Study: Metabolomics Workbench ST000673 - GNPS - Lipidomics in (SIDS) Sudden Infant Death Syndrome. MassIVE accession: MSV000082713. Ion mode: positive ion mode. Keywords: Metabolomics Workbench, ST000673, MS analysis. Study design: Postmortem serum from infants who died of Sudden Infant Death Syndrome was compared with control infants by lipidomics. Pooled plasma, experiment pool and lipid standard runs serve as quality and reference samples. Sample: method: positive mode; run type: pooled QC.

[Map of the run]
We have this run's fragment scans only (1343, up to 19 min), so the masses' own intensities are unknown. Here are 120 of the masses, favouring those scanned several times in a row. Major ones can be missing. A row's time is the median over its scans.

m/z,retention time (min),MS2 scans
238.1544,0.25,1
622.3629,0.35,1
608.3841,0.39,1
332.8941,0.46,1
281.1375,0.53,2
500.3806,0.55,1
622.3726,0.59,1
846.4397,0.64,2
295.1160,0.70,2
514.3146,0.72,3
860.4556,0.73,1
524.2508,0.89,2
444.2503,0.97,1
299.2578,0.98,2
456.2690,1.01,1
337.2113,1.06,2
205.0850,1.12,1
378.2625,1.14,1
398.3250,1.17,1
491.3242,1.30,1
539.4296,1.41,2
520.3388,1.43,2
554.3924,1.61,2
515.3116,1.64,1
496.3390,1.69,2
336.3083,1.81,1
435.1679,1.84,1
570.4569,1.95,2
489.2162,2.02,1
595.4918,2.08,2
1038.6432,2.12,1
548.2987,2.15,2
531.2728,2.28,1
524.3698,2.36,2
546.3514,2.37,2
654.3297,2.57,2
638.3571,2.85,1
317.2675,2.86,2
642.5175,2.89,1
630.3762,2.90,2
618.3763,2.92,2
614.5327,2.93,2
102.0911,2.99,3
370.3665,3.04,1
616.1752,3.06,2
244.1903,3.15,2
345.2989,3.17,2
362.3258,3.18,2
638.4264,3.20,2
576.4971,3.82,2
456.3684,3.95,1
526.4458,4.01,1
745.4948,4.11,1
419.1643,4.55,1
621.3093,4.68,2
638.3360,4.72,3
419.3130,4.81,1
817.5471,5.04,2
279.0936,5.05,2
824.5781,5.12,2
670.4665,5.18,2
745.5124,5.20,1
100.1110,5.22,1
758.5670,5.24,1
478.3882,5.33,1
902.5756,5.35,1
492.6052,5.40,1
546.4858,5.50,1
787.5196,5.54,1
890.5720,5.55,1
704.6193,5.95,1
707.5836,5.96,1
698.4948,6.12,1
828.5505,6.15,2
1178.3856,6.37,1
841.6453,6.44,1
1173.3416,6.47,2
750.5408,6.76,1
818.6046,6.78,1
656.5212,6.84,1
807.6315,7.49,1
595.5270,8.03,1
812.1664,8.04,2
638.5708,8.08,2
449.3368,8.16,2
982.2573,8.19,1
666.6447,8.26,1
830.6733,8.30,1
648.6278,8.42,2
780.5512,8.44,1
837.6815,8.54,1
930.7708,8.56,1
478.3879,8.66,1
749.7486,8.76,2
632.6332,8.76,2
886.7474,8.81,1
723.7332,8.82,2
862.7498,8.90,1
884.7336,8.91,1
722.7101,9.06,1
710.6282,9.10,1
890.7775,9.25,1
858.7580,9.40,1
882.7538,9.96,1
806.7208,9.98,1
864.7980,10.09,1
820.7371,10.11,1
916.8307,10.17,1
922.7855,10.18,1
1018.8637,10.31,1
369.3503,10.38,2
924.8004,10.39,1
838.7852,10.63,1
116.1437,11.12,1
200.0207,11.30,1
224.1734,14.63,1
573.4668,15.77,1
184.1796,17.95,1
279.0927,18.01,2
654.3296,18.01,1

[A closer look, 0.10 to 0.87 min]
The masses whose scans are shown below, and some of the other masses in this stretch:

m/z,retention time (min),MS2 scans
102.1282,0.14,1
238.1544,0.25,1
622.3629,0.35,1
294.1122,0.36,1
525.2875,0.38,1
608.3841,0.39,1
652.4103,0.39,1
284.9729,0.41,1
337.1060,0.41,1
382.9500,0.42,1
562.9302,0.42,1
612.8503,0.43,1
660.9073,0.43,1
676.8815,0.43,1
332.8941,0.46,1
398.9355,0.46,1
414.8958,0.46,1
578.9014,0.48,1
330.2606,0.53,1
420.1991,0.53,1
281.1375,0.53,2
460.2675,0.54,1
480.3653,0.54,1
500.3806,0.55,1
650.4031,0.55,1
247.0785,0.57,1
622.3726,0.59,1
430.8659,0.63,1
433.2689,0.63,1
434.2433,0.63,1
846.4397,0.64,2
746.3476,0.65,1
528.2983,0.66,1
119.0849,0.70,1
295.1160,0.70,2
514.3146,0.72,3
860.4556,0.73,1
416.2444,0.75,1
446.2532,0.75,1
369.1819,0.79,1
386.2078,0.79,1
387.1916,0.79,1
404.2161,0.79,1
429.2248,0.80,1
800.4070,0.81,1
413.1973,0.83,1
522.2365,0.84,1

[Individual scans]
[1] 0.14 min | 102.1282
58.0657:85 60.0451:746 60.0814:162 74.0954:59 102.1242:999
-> Mass differences fit C3H6 to 60.0814. Fragments with one fitting formula: 60.0814 C3H10N+, 58.0657 C3H8N+. No formula scored well. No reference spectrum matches.

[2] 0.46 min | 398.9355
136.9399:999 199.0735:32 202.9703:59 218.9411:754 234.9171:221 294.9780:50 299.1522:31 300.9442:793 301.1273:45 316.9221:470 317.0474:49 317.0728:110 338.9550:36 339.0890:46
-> Reads as inorganic or metal-containing ion. (p = 0.80)

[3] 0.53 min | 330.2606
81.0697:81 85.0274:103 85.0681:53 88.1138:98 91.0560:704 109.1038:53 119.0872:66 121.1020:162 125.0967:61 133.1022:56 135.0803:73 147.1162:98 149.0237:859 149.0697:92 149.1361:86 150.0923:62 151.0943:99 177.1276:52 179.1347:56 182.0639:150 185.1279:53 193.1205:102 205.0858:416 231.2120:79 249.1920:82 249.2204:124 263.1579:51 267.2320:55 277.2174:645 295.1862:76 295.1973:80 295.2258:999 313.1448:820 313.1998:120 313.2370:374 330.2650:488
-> Fragments with one fitting formula: 125.0967 C8H13O+, 121.1020 C9H13+, 81.0697 C6H9+. No formula scored well. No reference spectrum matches.

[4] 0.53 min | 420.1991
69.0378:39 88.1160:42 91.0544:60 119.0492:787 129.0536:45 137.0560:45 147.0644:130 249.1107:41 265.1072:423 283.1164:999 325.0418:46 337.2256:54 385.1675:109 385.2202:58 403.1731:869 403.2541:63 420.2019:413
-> Mass differences fit NH3 to 403.1731. Fragments with one fitting formula: 91.0544 C7H7+. Candidate ion formulas, none certain: C17H30N3O9+ 0.26; C20H31NNaO7+ 0.18. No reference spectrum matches.

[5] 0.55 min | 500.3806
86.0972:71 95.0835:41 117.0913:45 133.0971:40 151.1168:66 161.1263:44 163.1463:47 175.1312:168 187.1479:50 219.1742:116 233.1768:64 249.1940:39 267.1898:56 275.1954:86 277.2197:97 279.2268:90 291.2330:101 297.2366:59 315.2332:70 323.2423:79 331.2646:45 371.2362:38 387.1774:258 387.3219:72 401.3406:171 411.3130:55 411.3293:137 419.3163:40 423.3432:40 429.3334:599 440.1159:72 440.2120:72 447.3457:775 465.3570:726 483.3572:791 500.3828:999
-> Fragments with one fitting formula: 133.0971 C5H13N2O2+, 117.0913 C6H13O2+, 86.0972 C5H12N+. No formula scored well. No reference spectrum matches.

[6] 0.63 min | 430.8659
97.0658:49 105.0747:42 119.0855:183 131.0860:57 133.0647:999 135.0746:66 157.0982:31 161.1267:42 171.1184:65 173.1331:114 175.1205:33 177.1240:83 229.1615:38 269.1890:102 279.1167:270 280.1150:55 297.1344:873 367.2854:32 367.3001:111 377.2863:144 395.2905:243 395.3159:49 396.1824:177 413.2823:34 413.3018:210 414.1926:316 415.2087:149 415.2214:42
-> Fragments with one fitting formula: 173.1331 C13H17+, 131.0860 C10H11+, 119.0855 C9H11+. No formula scored well. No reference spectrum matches.

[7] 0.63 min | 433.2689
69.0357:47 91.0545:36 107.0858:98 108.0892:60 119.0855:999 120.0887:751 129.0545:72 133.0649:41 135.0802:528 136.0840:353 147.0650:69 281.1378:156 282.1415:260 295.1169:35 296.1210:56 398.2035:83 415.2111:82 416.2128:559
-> Fragments with one fitting formula: 119.0855 C9H11+, 107.0858 C8H11+. No formula scored well. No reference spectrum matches.

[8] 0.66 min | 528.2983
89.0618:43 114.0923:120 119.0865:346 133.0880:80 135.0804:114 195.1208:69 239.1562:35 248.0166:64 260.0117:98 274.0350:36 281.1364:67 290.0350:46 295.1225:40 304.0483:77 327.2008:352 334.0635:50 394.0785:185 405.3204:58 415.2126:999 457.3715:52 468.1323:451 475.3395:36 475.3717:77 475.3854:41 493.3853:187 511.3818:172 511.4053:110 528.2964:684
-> Best ion formula, uncertain: C27H46NO7S+. This spectrum alone may not be enough to confirm it.

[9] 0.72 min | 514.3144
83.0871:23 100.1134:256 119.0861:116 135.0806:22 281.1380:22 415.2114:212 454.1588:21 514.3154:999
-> Fragments with one fitting formula: 135.0806 C9H11O+, 119.0861 C9H11+. No formula scored well. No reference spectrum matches.

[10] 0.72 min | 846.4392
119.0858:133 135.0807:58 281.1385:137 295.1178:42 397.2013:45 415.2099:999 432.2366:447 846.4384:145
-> Fragments with one fitting formula: 135.0807 C9H11O+, 119.0858 C9H11+. No formula scored well. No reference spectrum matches.

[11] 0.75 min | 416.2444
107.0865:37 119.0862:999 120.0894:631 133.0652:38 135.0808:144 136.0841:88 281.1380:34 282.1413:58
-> Fragments with one fitting formula: 135.0808 C9H11O+, 119.0862 C9H11+. No formula scored well. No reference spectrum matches.

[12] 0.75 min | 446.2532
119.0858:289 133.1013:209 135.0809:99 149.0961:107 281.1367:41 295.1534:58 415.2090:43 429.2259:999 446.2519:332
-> Best ion formula, uncertain: C25H36NO6+. This ion alone may not settle the call. (p = 0.65).
Peak formulas, by exact mass: 119.0858 = C9H11+ | 133.1013 = C10H13+ | 135.0809 = C9H11O+ | 149.0961 = C10H13O+ | 281.1367 = C15H21O5+ loss of C10H15NO | 295.1534 = C16H23O5+ loss of C9H13NO | 415.2090 = C24H31O6+ loss of CH5N | 429.2259 = C25H33O6+ loss of NH3 | 446.2519 = C25H36NO6+ precursor

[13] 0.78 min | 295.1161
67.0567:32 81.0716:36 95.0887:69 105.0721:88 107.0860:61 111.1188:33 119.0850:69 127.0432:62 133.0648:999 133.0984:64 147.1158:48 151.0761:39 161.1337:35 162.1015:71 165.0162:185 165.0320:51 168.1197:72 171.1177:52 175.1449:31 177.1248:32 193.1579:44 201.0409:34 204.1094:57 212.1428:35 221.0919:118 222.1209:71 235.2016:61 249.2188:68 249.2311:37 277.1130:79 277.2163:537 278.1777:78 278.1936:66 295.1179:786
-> Mass differences fit C6H10O5 to 133.0648. Fragments with one fitting formula: 119.0850 C9H11+, 107.0860 C8H11+. No formula scored well. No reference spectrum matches.

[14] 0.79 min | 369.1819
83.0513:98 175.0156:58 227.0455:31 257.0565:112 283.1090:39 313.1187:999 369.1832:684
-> Mass differences fit C4H8 to 313.1187. Candidate ion formulas, none certain: C19H30O5P+ 0.64; C24H26NaO2+ 0.09. Top candidate: [M+H]+ of C19H29O5P. If C19H30O5P+: peaks explained: 313.1187 C15H22O5P+, 257.0565 C11H14O5P+, 175.0156 C6H8O4P+. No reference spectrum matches.

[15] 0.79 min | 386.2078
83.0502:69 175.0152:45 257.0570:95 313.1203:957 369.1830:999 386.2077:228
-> Best ion formula, uncertain: C19H33NO5P+. (p = 0.57).
Peak formulas, by exact mass: 175.0152 = C6H8O4P+ | 257.0570 = C11H14O5P+ loss of C8H19N | 313.1203 = C15H22O5P+ loss of C4H11N | 369.1830 = C19H30O5P+ loss of NH3 | 386.2077 = C19H33NO5P+ precursor

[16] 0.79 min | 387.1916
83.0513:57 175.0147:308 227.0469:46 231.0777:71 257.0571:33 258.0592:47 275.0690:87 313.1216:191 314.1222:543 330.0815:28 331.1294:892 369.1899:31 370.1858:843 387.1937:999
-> Best ion formula, uncertain: C21H27N2O5+. This ion alone may not settle the call.

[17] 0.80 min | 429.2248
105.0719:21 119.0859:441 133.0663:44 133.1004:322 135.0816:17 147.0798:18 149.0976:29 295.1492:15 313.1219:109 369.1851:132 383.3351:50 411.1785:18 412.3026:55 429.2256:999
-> Ion C25H33O6+, likely [M+H]+ of C25H32O6; structure open. (p = 0.71).
Peak formulas, by exact mass: 119.0859 = C9H11+ | 133.1004 = C10H13+ | 147.0798 = C10H11O+ | 313.1219 = C22H17O2+ | 429.2256 = C25H33O6+ precursor
Structure candidates for C25H32O6 [M+H]+, most likely first: Cc1ccc(C2OC3COC(c4ccc(C(C)C)cc4)OC3C(C(O)CO)O2)cc1C 12% | Cc1ccc(C2OCC3OC(c4ccc(C(C)C)cc4)OC(C(O)CO)C3O2)cc1C 6% | not listed 82%

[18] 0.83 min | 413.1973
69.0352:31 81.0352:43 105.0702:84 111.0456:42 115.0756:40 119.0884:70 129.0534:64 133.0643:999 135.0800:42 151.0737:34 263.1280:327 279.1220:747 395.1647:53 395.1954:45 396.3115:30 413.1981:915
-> Ion C24H29O6+, likely [M+H]+ of C24H28O6; structure open. (p = 0.88).
Peak formulas, by exact mass: 105.0702 = C8H9+ | 133.0643 = C9H9O+ | 135.0800 = C9H11O+ | 263.1280 = C15H19O4+ loss of C9H10O2 | 279.1220 = C15H19O5+ loss of C9H10O | 413.1981 = C24H29O6+ precursor

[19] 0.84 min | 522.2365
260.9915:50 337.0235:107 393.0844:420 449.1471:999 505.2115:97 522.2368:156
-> Candidate ion formulas, none certain: C23H40NO10S+ 0.48. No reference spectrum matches.

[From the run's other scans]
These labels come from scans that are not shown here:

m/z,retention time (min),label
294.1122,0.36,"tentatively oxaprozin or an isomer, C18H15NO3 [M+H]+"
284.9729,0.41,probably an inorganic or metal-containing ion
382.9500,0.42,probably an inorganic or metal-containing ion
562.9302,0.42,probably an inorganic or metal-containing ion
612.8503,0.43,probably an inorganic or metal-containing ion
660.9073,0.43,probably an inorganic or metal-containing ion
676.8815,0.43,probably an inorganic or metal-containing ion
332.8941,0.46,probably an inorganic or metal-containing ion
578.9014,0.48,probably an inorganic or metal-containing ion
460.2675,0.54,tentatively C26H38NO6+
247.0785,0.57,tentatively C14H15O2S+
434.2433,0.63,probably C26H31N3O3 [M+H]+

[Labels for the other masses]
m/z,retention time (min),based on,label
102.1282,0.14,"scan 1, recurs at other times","no label (perhaps background, or a peak's tail)"
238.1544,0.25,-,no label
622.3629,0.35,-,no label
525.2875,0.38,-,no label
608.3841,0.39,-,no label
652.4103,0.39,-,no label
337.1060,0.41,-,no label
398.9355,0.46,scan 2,probably an inorganic or metal-containing ion
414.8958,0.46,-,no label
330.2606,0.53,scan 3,no label
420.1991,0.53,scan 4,no label
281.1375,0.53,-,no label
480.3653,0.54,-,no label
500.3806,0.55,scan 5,no label
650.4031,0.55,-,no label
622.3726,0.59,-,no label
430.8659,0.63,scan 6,no label
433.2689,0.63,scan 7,no label
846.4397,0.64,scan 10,no label
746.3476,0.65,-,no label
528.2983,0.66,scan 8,tentatively C27H46NO7S+
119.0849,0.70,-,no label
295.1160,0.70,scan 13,no label
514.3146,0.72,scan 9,no label
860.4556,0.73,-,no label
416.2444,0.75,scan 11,no label
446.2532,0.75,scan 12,tentatively C25H36NO6+
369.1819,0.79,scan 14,no label
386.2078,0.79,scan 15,tentatively C19H33NO5P+
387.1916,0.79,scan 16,tentatively C21H27N2O5+
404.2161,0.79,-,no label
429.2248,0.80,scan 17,probably C25H32O6 [M+H]+
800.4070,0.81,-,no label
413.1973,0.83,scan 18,probably C24H28O6 [M+H]+
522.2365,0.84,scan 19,no label